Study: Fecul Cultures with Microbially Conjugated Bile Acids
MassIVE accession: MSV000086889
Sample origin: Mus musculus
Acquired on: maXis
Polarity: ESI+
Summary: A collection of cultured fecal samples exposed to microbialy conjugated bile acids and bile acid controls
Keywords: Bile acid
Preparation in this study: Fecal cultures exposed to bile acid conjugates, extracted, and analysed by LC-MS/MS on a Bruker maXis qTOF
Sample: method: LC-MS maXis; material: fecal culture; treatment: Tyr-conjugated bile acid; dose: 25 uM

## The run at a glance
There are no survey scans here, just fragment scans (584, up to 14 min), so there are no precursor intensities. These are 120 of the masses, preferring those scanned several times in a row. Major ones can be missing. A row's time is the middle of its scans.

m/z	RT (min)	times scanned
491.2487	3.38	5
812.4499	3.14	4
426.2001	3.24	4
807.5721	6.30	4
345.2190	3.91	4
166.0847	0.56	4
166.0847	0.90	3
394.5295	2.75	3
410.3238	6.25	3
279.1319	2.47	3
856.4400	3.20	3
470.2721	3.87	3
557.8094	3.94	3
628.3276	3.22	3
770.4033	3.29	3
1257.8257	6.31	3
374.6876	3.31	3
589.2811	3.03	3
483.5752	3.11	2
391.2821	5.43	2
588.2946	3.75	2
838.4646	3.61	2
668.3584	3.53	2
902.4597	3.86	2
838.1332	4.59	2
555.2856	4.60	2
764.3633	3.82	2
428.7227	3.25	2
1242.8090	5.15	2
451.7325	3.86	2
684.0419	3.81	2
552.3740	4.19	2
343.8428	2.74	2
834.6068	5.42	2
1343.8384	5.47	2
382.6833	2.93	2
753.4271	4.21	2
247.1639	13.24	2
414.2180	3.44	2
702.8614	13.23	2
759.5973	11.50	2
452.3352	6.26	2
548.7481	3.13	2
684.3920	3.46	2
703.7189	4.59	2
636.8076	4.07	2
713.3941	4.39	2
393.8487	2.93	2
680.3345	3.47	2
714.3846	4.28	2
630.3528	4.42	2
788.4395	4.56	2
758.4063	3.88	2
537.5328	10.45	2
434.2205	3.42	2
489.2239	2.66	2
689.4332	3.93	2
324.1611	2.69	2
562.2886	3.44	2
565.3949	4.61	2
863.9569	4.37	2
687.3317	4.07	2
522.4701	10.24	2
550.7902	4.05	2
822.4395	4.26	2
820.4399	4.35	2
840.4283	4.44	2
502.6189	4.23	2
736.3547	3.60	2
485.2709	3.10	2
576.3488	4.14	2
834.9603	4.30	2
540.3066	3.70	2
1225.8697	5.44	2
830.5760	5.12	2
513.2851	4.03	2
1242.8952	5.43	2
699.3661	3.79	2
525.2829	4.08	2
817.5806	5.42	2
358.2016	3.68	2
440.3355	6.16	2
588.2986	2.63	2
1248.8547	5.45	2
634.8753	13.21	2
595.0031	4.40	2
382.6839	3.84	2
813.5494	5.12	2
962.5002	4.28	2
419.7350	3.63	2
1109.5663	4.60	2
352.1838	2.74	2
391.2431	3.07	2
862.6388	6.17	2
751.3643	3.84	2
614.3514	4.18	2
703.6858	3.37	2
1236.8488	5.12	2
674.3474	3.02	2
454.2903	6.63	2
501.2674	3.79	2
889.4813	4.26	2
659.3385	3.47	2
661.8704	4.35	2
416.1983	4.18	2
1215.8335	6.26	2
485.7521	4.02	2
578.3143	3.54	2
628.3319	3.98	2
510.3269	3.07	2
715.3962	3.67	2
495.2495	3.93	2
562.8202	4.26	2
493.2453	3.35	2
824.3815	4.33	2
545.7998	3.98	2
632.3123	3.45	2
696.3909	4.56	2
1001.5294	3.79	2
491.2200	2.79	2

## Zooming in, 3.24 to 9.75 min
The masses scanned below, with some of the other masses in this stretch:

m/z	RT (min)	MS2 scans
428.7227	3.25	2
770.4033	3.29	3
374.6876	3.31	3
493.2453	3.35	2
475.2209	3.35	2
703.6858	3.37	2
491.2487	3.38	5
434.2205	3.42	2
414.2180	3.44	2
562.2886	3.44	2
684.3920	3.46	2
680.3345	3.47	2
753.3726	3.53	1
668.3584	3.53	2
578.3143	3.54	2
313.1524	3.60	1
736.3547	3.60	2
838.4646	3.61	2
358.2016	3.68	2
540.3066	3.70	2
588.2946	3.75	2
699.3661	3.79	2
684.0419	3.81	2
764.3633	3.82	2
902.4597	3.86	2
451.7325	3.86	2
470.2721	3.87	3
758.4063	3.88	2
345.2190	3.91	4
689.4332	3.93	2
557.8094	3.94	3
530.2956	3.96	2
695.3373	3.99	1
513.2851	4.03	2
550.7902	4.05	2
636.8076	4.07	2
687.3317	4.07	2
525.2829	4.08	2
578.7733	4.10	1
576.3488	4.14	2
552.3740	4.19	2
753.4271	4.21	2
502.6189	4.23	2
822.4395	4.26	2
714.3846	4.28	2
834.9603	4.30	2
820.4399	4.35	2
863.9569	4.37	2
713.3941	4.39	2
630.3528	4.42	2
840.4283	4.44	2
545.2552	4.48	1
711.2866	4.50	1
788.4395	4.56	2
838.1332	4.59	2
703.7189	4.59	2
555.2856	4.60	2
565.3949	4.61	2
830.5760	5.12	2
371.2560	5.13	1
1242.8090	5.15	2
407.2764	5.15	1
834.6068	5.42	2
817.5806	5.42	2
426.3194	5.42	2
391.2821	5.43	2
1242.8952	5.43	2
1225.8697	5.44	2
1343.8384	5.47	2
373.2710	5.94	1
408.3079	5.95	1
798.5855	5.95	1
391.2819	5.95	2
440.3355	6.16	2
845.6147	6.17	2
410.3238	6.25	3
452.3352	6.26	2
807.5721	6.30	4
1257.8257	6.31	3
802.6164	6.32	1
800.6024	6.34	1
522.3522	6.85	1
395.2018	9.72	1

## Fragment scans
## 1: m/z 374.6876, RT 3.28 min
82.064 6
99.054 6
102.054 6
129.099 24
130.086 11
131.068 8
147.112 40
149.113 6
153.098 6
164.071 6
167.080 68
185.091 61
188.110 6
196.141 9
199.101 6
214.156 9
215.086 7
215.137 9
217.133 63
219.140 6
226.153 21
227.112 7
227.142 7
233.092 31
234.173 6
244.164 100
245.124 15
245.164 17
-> Low-mass fragments fit 130.086 C6H12NO2+, 102.054 C4H8NO2+, 99.054 C4H7N2O+, 82.064 C5H8N+.

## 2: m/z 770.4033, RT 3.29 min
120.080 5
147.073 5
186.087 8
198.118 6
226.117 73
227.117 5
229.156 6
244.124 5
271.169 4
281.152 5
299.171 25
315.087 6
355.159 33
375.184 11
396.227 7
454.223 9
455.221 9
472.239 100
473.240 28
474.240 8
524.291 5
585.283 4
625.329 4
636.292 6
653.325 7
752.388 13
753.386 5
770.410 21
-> Best ion formula, uncertain: C33H56N9O12+. Estimated probability 0.65.
Fragment ions: 120.080 C8H10N+; 226.117 C10H16N3O3+; 229.156 C16H21O+; 752.388 C33H54N9O11+

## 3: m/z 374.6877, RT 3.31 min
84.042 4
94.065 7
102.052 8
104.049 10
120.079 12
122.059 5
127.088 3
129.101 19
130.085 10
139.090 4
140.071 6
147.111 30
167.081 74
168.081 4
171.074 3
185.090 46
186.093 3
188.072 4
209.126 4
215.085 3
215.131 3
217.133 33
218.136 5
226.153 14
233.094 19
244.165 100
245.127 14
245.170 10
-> Low-mass fragments fit 104.049 C7H6N+, 94.065 C6H8N+.

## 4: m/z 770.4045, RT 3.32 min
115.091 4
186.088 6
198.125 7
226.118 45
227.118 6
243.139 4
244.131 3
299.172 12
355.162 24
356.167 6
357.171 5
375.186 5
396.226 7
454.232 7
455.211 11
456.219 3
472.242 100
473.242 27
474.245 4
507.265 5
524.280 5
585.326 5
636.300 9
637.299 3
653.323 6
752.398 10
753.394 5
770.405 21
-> Best ion formula, uncertain: C33H56N9O12+. Estimated probability 0.65.
Fragment ions: 198.125 C14H16N+; 770.405 precursor

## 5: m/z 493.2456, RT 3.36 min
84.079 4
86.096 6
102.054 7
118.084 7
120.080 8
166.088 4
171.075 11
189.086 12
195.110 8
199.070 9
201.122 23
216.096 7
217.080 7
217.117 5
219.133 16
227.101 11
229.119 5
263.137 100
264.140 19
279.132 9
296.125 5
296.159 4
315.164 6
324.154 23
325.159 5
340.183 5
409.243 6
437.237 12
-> Low-mass fragments fit 120.080 C8H10N+, 118.084 C5H12NO2+, 102.054 C4H8NO2+, 86.096 C5H12N+.

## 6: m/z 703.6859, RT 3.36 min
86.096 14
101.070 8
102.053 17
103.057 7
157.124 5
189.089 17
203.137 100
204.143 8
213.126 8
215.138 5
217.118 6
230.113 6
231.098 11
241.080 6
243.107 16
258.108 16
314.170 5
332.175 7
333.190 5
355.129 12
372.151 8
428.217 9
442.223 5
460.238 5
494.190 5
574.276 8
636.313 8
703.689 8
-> Low-mass fragments fit 102.053 C4H8NO2+, 101.070 C4H9N2O+, 86.096 C5H12N+.

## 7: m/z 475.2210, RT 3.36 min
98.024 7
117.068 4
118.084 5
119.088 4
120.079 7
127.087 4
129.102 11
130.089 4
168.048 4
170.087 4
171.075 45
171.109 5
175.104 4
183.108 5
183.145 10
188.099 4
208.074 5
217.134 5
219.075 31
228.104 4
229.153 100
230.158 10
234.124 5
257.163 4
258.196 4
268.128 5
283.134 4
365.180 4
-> C20H35N4O7S+; most likely C20H34N4O7S as [M+H]+. No structure assigned. A better scan would help confirm this. Estimated probability 0.92.
Fragment ions: 98.024 C4H4NO2+; 117.068 C9H9+; 120.079 C8H10N+; 129.102 C6H13N2O+; 171.075 C7H11N2O3+; 183.108 C4H15N4O4+; 188.099 C7H14N3O3+; 217.134 C10H21N2OS+; 219.075 C11H11N2O3+; 229.153 C11H21N2O3+
Structure candidates for C20H34N4O7S [M+H]+, most likely first: CCC(C)C(NC(=O)C1CCCN1C(=O)C(CCSC)NC(=O)C(N)CC(=O)O)C(=O)O (in silico), p=0.08; CSCCC(NC(=O)C(N)CC(=O)O)C(=O)N1CCCC1C(=O)NC(CC(C)C)C(=O)O (in silico), p=0.03; none of these, p=0.89

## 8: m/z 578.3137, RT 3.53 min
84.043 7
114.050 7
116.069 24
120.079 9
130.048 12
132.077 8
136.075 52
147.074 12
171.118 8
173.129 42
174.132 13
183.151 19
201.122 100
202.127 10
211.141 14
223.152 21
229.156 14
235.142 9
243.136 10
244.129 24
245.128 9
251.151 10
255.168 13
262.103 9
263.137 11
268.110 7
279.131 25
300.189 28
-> C28H44N5O8+; most likely C28H43N5O8 as [M+H]+. No structure assigned. Estimated probability 0.93.
Fragment ions: 84.043 C4H6NO+; 116.069 C5H10NO2+; 120.079 C8H10N+; 130.048 C5H8NO3+; 136.075 C8H10NO+; 201.122 C9H17N2O3+; 229.156 C16H21O+; 235.142 C13H19N2O2+; 243.136 C16H19O2+; 251.151 C17H19N2+; 255.168 C13H23N2O3+; 263.137 C14H19N2O3+; 279.131 C14H19N2O4+; 300.189 C14H26N3O4+

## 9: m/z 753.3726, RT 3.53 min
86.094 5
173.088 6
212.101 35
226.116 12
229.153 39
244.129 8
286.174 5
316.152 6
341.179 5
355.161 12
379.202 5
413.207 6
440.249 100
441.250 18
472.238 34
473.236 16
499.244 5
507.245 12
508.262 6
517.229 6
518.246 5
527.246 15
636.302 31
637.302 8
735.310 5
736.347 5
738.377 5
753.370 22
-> Best ion formula, uncertain: C33H53N8O12+. This spectrum alone may not be enough to confirm it. Estimated probability 0.60.
Fragment ions: 86.094 C5H12N+; 212.101 C9H14N3O3+; 226.116 C10H16N3O3+; 229.153 C11H21N2O3+; 736.347 C33H50N7O12+; 753.370 precursor

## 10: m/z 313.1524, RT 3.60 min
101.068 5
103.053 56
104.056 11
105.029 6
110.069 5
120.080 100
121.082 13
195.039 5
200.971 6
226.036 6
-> [M+H]+ of C18H20N2O3: Phe-Phe, NC(Cc1ccccc1)C(=O)NC(Cc1ccccc1)C(=O)O, or an isomer much like it. Estimated probability 0.92. Likely class: Carboxylic acids and derivatives.
Fragment ions: 103.053 C8H7+; 105.029 C2H5N2O3+; 120.080 C8H10N+

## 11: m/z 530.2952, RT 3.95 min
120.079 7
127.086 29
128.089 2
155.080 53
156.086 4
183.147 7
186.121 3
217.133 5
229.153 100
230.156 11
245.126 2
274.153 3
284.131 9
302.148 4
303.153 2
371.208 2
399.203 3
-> C27H40N5O6+; most likely C27H39N5O6 as [M+H]+. No structure assigned. Estimated probability 0.98.
Fragment ions: 120.079 C8H10N+; 127.086 C6H11N2O+; 155.080 C7H11N2O2+; 183.147 C10H19N2O+; 217.133 C13H17N2O+; 229.153 C11H21N2O3+; 284.131 C11H18N5O4+; 302.148 C16H20N3O3+
Structure candidates for C27H39N5O6 [M+H]+, most likely first: CCC(C)C(NC(=O)C1CCCN1C(=O)C(Cc1ccccc1)NC(=O)C1CCCN1C(=O)CN)C(=O)O, p=0.49; CC(C)CC(NC(=O)C1CCCN1C(=O)C(Cc1ccccc1)NC(=O)C1CCCN1C(=O)CN)C(=O)O, p=0.21; none of these, p=0.30

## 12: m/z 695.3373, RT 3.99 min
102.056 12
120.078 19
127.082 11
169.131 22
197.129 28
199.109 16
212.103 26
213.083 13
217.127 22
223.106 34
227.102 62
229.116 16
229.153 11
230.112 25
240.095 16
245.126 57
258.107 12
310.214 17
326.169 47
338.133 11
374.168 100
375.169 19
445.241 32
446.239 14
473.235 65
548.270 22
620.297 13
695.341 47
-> C35H47N6O9+; most likely C35H46N6O9 as [M+H]+. No structure assigned. Estimated probability 0.91.
Fragment ions: 120.078 C8H10N+; 197.129 C15H17+; 199.109 C14H15O+; 217.127 C8H17N4O3+; 223.106 C11H15N2O3+; 229.153 C11H21N2O3+; 230.112 C9H16N3O4+; 240.095 C10H14N3O4+; 245.126 C14H17N2O2+; 258.107 C10H16N3O5+; 310.214 C21H28NO+; 326.169 C15H24N3O5+; 620.297 C33H42N5O7+; 695.341 precursor
Structure candidates for C35H46N6O9 [M+H]+, most likely first: CC(C)C(NC(=O)C(CCC(=O)O)NC(=O)C1CCCN1C(=O)C(N)Cc1ccccc1)C(=O)NC(Cc1ccccc1)C(=O)NCC(=O)O (in silico), p=0.23; none of these, p=0.77

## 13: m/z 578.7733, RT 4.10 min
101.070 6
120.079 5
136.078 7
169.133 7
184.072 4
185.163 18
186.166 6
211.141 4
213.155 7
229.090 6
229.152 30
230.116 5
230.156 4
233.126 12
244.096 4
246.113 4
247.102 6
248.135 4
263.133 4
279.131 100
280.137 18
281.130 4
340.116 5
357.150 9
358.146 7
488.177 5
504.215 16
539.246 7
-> Low-mass fragments fit 169.133 C9H17N2O+, 101.070 C4H9N2O+.

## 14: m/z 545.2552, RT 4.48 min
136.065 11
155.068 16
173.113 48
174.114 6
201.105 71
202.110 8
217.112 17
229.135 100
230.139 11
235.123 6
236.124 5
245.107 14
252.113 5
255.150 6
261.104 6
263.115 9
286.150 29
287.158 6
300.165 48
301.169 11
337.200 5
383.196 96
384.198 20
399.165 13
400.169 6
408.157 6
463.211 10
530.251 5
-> Ion C33H35F2N2O3+; neutral C33H34F2N2O3, RDBE 17; structure open.
Fragment ions: 155.068 C8H11O3+; 173.113 C10H15F2+; 287.158 C19H21F2+; 408.157 C27H22NO3+

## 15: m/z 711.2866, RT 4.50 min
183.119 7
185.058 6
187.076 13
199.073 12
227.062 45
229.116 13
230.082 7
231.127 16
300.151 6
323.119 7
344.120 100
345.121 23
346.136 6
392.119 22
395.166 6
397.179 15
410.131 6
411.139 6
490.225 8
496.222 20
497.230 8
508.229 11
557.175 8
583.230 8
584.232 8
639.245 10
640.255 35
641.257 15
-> No confident match or formula.

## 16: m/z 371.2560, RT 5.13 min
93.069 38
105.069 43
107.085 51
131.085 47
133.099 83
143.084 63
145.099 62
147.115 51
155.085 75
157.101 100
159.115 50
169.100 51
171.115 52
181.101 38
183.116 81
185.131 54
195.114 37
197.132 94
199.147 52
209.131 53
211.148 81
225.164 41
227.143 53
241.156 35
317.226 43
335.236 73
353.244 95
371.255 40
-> Level 3: related to the [M+H-H2O]+ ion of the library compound, CC(CCC(=O)O)C1CCC2C3CC(=O)C4CC(O)CCC4(C)C3CCC12C, with -H2 (-2.0157 Da). 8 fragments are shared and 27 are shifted. Ion formula C24H35O3+. Treat the relationship as a lead only.
Fragment ions: 93.069 C7H9+; 105.069 C8H9+; 107.085 C8H11+; 131.085 C10H11+; 133.099 C10H13+; 143.084 C11H11+; 145.099 C11H13+; 147.115 C11H15+; 155.085 C12H11+; 157.101 C12H13+; 159.115 C12H15+; 169.100 C13H13+; 171.115 C13H15+; 181.101 C14H13+; 183.116 C14H15+; 185.131 C14H17+; 195.114 C15H15+; 197.132 C15H17+; 199.147 C15H19+; 209.131 C16H17+; 211.148 C16H19+; 227.143 C16H19O+; 241.156 C17H21O+; 317.226 C24H29+; 335.236 C24H31O+; 353.244 C24H33O2+; 371.255 precursor

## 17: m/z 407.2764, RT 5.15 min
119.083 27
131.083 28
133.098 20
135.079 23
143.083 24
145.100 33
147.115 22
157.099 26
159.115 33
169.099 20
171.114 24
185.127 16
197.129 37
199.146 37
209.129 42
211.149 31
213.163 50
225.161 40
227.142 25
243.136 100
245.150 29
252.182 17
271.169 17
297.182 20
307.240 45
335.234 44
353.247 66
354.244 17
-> C24H38O5, [M+H]+: 3-alpha-7-beta-12-keto or an isomer (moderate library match). CC(CCC(=O)O)C1CCC2C3C(O)CC4CC(O)CCC4(C)C3CC(=O)C12C.
Fragment ions: 131.083 C10H11+; 143.083 C11H11+; 145.100 C11H13+; 147.115 C11H15+; 157.099 C12H13+; 159.115 C12H15+; 169.099 C13H13+; 171.114 C13H15+; 199.146 C15H19+; 209.129 C16H17+; 213.163 C16H21+; 245.150 C16H21O2+; 307.240 C23H31+; 335.234 C24H31O+; 353.247 C24H33O2+

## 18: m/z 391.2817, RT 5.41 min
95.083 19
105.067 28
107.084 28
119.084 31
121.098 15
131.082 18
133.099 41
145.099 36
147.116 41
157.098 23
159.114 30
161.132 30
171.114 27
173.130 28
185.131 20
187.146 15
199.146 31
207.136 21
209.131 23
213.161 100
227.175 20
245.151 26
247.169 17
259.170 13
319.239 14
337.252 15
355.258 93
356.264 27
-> The ion is C24H39O4+. Estimated probability 1.00. Likely class: Steroids and steroid derivatives.
Fragment ions: 107.084 C8H11+; 119.084 C9H11+; 133.099 C10H13+; 145.099 C11H13+; 147.116 C11H15+; 157.098 C12H13+; 159.114 C12H15+; 161.132 C12H17+; 171.114 C13H15+; 173.130 C13H17+; 185.131 C14H17+; 187.146 C14H19+; 199.146 C15H19+; 207.136 C13H19O2+; 209.131 C16H17+; 213.161 C16H21+; 227.175 C17H23+; 245.151 C16H21O2+; 247.169 C16H23O2+; 319.239 C24H31+; 337.252 C24H33O+; 355.258 C24H35O2+

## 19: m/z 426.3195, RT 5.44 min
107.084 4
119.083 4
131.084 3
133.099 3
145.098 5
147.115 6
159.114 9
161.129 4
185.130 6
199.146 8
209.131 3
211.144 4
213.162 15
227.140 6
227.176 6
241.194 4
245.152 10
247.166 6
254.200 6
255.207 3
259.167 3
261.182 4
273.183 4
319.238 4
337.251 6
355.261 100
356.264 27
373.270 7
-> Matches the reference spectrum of cholic acid. Formula C24H40O5, ion [M+NH4]+, structure CC(CCC(=O)O)C1CCC2C3C(O)CC4CC(O)CCC4(C)C3CC(O)C12C.
Fragment ions: 107.084 C8H11+; 119.083 C9H11+; 131.084 C10H11+; 133.099 C10H13+; 147.115 C11H15+; 159.114 C12H15+; 161.129 C12H17+; 185.130 C14H17+; 199.146 C15H19+; 209.131 C16H17+; 213.162 C16H21+; 227.140 C16H19O+; 227.176 C17H23+; 337.251 C24H33O+; 355.261 C24H35O2+

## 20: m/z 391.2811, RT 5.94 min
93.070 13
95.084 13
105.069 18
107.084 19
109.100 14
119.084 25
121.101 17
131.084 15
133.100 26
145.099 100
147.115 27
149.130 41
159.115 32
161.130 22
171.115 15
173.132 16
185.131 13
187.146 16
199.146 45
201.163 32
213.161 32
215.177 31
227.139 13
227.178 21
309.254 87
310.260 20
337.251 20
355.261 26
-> Putatively 12-Ketolithocholic acid (C24H38O4, [M+H]+): CC(CCC(=O)O)C1CCC2C3CCC4CC(O)CCC4(C)C3CC(=O)C12C.
Fragment ions: 93.070 C7H9+; 95.084 C7H11+; 105.069 C8H9+; 107.084 C8H11+; 109.100 C8H13+; 119.084 C9H11+; 121.101 C9H13+; 131.084 C10H11+; 133.100 C10H13+; 145.099 C11H13+; 147.115 C11H15+; 149.130 C11H17+; 159.115 C12H15+; 161.130 C12H17+; 171.115 C13H15+; 173.132 C13H17+; 185.131 C14H17+; 187.146 C14H19+; 199.146 C15H19+; 201.163 C15H21+; 213.161 C16H21+; 215.177 C16H23+; 227.178 C17H23+; 309.254 C23H33+; 337.251 C24H33O+; 355.261 C24H35O2+

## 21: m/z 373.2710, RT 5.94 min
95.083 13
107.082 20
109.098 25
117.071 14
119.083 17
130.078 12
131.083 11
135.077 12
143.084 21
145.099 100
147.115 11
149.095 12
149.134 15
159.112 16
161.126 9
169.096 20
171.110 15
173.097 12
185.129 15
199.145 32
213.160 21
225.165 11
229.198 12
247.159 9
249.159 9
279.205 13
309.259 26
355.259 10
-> Elutes with scan 20, and together they fit one molecule, C24H38O4, as [M+H]+ there and [M+H-H2O]+ here. The ion is then C24H37O3+.
Fragment ions: 95.083 C7H11+; 131.083 C10H11+; 143.084 C11H11+; 145.099 C11H13+; 147.115 C11H15+; 149.095 C10H13O+; 185.129 C14H17+; 199.145 C15H19+; 213.160 C16H21+; 355.259 C24H35O2+
Structure candidates for C24H40O5 [M+H-2H2O]+, most likely first: cholic acid, CC(CCC(=O)O)C1CCC2C3C(O)CC4CC(O)CCC4(C)C3CC(O)C12C, p=0.11; none of these, p=0.89

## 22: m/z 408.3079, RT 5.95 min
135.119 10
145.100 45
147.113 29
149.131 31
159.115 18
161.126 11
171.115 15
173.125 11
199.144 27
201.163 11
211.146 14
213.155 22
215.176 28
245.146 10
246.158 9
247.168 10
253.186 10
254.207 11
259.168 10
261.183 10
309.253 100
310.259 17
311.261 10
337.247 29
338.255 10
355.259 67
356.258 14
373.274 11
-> Elutes with scan 20, and together they fit one molecule, C24H38O4, as [M+H]+ there and [M+NH4]+ here. Tentatively 12-Ketolithocholic acid, CC(CCC(=O)O)C1CCC2C3CCC4CC(O)CCC4(C)C3CC(=O)C12C (C24H38O4, [M+NH4]+). Estimated probability 0.55.
Fragment ions: 145.100 C11H13+; 149.131 C11H17+; 159.115 C12H15+; 171.115 C13H15+; 201.163 C15H21+; 211.146 C16H19+; 215.176 C16H23+; 247.168 C16H23O2+; 261.183 C17H25O2+; 309.253 C23H33+; 337.247 C24H33O+; 355.259 C24H35O2+; 356.258 C23H34NO2+; 373.274 C24H37O3+
Structure candidates for C24H38O4 [M+NH4]+, most likely first: 12-Ketolithocholic acid, CC(CCC(=O)O)C1CCC2C3CCC4CC(O)CCC4(C)C3CC(=O)C12C, p=0.55; 7beta-Hydroxy-12-oxo-5beta-cholan-24-oic Acid, CC(CCC(=O)O)C1CCC2C3C(O)CC4CCCCC4(C)C3CC(=O)C12C, p=0.06; 7alpha-hydroxy-3-oxo-5beta-cholan-24-oate, CC(CCC(=O)O)C1CCC2C3C(O)CC4CC(=O)CCC4(C)C3CCC12C, p=0.06; none of these, p=0.33

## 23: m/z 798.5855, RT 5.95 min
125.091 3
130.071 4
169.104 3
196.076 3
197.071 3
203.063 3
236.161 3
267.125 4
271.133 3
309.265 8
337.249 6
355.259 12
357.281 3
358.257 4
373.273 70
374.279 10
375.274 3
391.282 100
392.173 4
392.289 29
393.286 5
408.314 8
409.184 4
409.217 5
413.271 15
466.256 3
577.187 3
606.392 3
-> Appears at about the same time as scan 20, and together they fit one molecule, C24H38O4, as [M+H]+ there and [2M+NH4]+ here. Likely 12-Ketolithocholic acid, CC(CCC(=O)O)C1CCC2C3CCC4CC(O)CCC4(C)C3CC(=O)C12C or a close isomer (C24H38O4, [2M+NH4]+). Another ion of the same compound would help confirm this. Estimated probability 0.74.
Fragment ions: 337.249 C24H33O+; 355.259 C24H35O2+; 391.282 C24H39O4+; 392.289 C27H38NO+; 409.184 C21H29O8+; 409.217 C22H33O7+

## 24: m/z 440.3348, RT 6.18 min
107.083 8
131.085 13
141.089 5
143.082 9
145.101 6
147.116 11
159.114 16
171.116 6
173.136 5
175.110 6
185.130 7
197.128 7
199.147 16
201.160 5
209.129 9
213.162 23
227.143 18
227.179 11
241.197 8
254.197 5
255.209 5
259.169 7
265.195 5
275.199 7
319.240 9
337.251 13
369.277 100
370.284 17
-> Likely Cholic Acid, Methyl Ester, COC(=O)CCC(C)C1CCC2C3C(O)CC4CC(O)CCC4(C)C3CC(O)C12C or a close isomer (C25H42O5, [M+NH4]+). Estimated probability 0.84.
Fragment ions: 107.083 C8H11+; 131.085 C10H11+; 141.089 C8H13O2+; 145.101 C11H13+; 147.116 C11H15+; 171.116 C13H15+; 175.110 C12H15O+; 185.130 C14H17+; 199.147 C15H19+; 201.160 C15H21+; 209.129 C16H17+; 213.162 C16H21+; 227.143 C16H19O+; 227.179 C17H23+; 337.251 C24H33O+; 369.277 C25H37O2+
Structure candidates for C25H42O5 [M+NH4]+, most likely first: Cholic Acid, Methyl Ester, COC(=O)CCC(C)C1CCC2C3C(O)CC4CC(O)CCC4(C)C3CC(O)C12C, p=0.09; COC(=O)CCC(C)C1CC(O)C2C3C(O)CC4CC(O)CCC4(C)C3CCC12C, p=0.06; none of these, p=0.85

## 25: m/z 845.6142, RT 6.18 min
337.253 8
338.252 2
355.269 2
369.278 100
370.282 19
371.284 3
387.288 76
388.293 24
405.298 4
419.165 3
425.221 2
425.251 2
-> Elutes with scan 24, and together they fit one molecule, C25H42O5, as [M+NH4]+ there and [2M+H]+ here. So this ion is probably C50H85O10+.
Fragment ions: 369.278 C25H37O2+; 387.288 C25H39O3+

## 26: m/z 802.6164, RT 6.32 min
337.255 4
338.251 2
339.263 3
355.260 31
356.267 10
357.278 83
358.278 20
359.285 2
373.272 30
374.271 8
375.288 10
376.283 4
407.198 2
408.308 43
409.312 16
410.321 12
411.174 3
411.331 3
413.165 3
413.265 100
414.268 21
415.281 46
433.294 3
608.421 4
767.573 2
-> The ion is C48H84NO8+. Another ion of the same compound would help confirm this. Estimated probability 0.96.
Fragment ions: 337.255 C17H37O6+; 355.260 C24H35O2+; 357.278 C24H37O2+; 373.272 C24H37O3+; 375.288 C24H39O3+; 408.308 C24H42NO4+; 410.321 C24H44NO4+; 413.265 C26H37O4+; 415.281 C26H39O4+

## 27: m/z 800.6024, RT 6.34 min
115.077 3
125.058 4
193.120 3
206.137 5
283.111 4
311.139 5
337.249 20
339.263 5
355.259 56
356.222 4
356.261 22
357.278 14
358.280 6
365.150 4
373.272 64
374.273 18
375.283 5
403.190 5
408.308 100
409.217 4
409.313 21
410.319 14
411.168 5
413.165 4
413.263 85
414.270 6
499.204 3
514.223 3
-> Best ion formula, uncertain: C48H82NO8+. Estimated probability 0.62.
Fragment ions: 125.058 C7H9O2+; 206.137 C9H20NO4+; 283.111 C21H15O+; 311.139 C23H19O+; 337.249 C24H33O+; 339.263 C24H35O+; 355.259 C24H35O2+; 357.278 C24H37O2+; 373.272 C24H37O3+; 375.283 C24H39O3+; 408.308 C24H42NO4+; 409.217 C22H33O7+; 413.263 C26H37O4+

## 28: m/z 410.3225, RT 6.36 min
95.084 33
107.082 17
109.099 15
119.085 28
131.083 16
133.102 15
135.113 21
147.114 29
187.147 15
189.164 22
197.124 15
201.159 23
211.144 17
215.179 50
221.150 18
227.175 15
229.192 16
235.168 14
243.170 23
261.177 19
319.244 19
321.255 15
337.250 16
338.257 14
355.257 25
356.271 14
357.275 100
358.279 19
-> C24H44NO4+; most likely C24H40O4 as [M+NH4]+. No structure assigned. Estimated probability 0.80. Likely class: Steroids and steroid derivatives.
Fragment ions: 95.084 C7H11+; 109.099 C8H13+; 119.085 C9H11+; 131.083 C10H11+; 187.147 C14H19+; 189.164 C14H21+; 215.179 C16H23+; 221.150 C14H21O2+; 235.168 C15H23O2+; 321.255 C24H33+; 357.275 C24H37O2+
Structure candidates for C24H40O4 [M+NH4]+, most likely first: Isodeoxycholic acid, CC(CCC(=O)O)C1CCC2C3C(O)CC4CCCCC4(C)C3CC(O)C12C, p=0.11; Hyodeoxycholic acid, CC(CCC(=O)O)C1CCC2C3CC(O)C4CC(O)CCC4(C)C3CCC12C, p=0.05; none of these, p=0.84

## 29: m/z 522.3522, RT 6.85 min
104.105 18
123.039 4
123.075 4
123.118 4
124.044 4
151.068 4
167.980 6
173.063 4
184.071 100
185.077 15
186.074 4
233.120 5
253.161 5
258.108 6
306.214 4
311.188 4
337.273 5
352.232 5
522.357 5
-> Fragments are those of a lysophosphatidylcholine. Mass fits LPC 18:1, C26H52NO7P, as [M+H]+.
Fragment ions: 104.105 C5H14NO+; 184.071 C5H15NO4P+; 306.214 C15H33NO3P+

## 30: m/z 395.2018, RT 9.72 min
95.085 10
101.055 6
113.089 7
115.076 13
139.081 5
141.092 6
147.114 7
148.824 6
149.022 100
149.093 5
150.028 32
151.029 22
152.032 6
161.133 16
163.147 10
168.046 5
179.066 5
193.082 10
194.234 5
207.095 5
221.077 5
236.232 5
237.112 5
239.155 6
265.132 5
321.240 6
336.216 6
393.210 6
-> Low-mass fragments fit 163.147 C12H19+, 115.076 C6H11O2+, 95.085 C7H11+.

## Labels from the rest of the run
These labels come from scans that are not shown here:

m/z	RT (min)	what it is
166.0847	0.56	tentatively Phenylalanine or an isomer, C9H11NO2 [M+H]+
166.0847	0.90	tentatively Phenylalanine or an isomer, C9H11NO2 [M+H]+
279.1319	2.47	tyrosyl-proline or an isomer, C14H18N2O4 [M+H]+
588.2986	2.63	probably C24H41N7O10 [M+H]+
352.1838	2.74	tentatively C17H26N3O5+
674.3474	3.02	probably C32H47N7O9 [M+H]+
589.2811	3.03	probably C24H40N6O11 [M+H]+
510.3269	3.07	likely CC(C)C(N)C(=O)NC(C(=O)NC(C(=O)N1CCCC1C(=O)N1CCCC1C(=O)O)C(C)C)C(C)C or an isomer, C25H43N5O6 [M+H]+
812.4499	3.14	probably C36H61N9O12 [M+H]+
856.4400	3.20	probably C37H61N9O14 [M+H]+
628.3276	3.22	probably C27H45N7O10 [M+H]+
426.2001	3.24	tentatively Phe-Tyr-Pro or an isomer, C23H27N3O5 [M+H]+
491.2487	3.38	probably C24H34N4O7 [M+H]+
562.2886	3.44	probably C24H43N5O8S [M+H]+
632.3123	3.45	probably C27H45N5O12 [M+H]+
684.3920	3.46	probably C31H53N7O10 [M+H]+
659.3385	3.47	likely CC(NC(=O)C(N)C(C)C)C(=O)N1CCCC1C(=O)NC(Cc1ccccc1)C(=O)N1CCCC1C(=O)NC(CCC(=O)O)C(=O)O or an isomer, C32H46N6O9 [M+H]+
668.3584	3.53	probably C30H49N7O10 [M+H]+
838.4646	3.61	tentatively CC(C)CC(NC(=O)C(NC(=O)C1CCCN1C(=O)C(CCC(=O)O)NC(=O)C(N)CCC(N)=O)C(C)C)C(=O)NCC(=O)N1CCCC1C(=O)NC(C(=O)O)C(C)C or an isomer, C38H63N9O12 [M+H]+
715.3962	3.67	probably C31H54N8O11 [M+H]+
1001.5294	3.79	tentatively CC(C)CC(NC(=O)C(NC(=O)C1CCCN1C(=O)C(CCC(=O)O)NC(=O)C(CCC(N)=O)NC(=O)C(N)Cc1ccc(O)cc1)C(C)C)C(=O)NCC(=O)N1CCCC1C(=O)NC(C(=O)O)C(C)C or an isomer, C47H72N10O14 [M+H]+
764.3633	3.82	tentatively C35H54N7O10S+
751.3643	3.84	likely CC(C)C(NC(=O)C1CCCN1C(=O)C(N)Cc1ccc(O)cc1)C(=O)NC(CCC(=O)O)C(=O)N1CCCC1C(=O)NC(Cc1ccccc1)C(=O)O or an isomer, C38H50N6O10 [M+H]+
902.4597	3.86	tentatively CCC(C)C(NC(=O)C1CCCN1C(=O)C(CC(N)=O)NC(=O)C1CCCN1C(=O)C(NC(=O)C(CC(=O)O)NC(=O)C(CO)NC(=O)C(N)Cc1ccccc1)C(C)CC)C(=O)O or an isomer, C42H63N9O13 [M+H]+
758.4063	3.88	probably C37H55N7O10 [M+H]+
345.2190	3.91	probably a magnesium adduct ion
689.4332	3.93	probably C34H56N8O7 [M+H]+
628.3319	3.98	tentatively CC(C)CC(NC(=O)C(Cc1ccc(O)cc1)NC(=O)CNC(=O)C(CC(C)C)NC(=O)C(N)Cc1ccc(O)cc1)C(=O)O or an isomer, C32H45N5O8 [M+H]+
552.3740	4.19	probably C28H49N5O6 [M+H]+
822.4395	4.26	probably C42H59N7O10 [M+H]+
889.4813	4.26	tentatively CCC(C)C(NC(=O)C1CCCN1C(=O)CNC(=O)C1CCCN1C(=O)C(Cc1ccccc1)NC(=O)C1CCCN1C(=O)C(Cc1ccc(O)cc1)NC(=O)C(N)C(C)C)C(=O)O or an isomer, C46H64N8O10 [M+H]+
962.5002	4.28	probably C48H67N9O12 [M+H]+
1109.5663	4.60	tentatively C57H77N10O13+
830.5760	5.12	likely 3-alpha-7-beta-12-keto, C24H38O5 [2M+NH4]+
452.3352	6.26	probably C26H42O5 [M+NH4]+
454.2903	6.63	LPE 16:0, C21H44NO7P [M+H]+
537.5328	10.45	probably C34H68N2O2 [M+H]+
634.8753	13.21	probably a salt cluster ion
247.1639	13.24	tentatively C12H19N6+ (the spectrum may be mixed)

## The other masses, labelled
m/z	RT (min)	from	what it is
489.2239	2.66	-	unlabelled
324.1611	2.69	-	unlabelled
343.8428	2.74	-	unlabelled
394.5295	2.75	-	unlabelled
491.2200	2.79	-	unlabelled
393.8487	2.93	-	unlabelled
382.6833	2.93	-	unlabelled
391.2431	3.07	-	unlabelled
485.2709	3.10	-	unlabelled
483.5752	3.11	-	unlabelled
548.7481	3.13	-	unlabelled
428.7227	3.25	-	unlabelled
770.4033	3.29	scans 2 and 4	tentatively C33H56N9O12+
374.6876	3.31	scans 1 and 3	unlabelled
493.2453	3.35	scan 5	unlabelled
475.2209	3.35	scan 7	probably C20H34N4O7S [M+H]+
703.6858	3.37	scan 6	unlabelled
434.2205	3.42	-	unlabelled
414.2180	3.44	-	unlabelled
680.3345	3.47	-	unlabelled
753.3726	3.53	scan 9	tentatively C33H53N8O12+
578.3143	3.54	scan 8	probably C28H43N5O8 [M+H]+
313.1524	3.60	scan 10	Phe-Phe or an isomer, C18H20N2O3 [M+H]+
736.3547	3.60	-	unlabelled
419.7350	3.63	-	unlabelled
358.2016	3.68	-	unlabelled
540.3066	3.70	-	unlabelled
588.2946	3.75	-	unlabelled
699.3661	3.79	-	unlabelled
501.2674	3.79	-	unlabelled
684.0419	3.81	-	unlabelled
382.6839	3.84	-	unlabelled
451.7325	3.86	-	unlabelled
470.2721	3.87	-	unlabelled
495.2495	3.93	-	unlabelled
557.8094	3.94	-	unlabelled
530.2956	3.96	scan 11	probably C27H39N5O6 [M+H]+
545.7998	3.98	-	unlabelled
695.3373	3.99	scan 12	probably C35H46N6O9 [M+H]+
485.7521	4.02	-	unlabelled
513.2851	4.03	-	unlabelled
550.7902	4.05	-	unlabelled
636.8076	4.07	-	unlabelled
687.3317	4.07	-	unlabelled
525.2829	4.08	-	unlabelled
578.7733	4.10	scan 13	unlabelled
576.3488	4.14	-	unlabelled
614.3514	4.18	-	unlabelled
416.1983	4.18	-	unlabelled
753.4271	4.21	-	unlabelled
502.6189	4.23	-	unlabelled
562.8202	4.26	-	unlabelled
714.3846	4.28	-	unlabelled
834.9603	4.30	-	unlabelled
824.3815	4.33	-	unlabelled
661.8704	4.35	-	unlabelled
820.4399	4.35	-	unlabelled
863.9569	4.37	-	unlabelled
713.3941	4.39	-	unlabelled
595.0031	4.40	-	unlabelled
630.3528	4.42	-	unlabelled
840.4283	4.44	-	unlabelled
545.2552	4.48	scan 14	C33H35F2N2O3+
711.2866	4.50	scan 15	unlabelled
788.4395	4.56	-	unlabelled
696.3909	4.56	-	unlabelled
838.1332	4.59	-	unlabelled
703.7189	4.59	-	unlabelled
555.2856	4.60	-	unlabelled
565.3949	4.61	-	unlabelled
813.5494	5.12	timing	probably [2M+H]+ of the molecule that gives 830.5760 (likely 3-alpha-7-beta-12-keto)
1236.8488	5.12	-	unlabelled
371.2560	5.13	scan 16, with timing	probably [M+H-2H2O]+ of the molecule that gives 830.5760 (likely 3-alpha-7-beta-12-keto)
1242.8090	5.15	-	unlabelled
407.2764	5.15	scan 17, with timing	probably [M+H]+ of the molecule that gives 830.5760 (likely 3-alpha-7-beta-12-keto)
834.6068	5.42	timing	probably [2M+NH4]+ of the molecule that gives 426.3194 (putatively cholic acid)
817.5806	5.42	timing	probably [2M+H]+ of the molecule that gives 426.3194 (putatively cholic acid)
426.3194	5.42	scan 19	putatively cholic acid, C24H40O5 [M+NH4]+
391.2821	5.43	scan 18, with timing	probably [M+H-H2O]+ of the molecule that gives 426.3194 (putatively cholic acid)
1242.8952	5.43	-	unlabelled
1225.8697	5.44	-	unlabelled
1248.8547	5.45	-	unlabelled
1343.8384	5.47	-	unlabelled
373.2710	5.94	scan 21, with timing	probably [M+H-H2O]+ of the molecule that gives 391.2819 (putatively 12-Ketolithocholic acid)
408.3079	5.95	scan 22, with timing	probably [M+NH4]+ of the molecule that gives 391.2819 (putatively 12-Ketolithocholic acid)
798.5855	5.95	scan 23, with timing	probably [2M+NH4]+ of the molecule that gives 391.2819 (putatively 12-Ketolithocholic acid)
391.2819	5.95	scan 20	putatively 12-Ketolithocholic acid, C24H38O4 [M+H]+
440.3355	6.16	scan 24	likely Cholic Acid, Methyl Ester or an isomer, C25H42O5 [M+NH4]+
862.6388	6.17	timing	probably [2M+NH4]+ of the molecule that gives 440.3355 (likely Cholic Acid, Methyl Ester or an isomer)
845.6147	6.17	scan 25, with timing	probably [2M+H]+ of the molecule that gives 440.3355 (likely Cholic Acid, Methyl Ester or an isomer)
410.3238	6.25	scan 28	probably C24H40O4 [M+NH4]+
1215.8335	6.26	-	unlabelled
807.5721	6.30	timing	probably [2M+Na]+ of the molecule that gives 410.3238 (C24H40O4)
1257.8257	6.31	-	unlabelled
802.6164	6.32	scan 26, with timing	probably [2M+NH4]+ of the molecule that gives 410.3238 (C24H40O4)
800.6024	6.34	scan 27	tentatively C48H82NO8+
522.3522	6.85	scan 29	LPC 18:1, C26H52NO7P [M+H]+
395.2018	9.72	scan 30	unlabelled
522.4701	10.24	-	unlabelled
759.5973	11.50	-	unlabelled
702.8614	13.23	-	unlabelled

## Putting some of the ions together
- At 5.12 min, 4 masses probably come from one molecule, likely 3-alpha-7-beta-12-keto (C24H38O5): 830.5760 [2M+NH4]+, 407.2764 [M+H]+, 371.2560 [M+H-2H2O]+ and 813.5494 [2M+H]+.
- At 5.42 min, 4 masses probably come from one molecule, putatively cholic acid (C24H40O5): 426.3194 [M+NH4]+, 391.2821 [M+H-H2O]+, 817.5806 [2M+H]+ and 834.6068 [2M+NH4]+.
- At 5.95 min, 4 masses probably come from one molecule, putatively 12-Ketolithocholic acid (C24H38O4): 391.2819 [M+H]+, 408.3079 [M+NH4]+, 373.2710 [M+H-H2O]+ and 798.5855 [2M+NH4]+.
- At 6.16 min, 3 masses probably come from one molecule, likely Cholic Acid, Methyl Ester or an isomer (C25H42O5): 440.3355 [M+NH4]+, 845.6147 [2M+H]+ and 862.6388 [2M+NH4]+.
- At 6.25 min, 3 masses probably come from one molecule, C24H40O4: 410.3238 [M+NH4]+, 807.5721 [2M+Na]+ and 802.6164 [2M+NH4]+.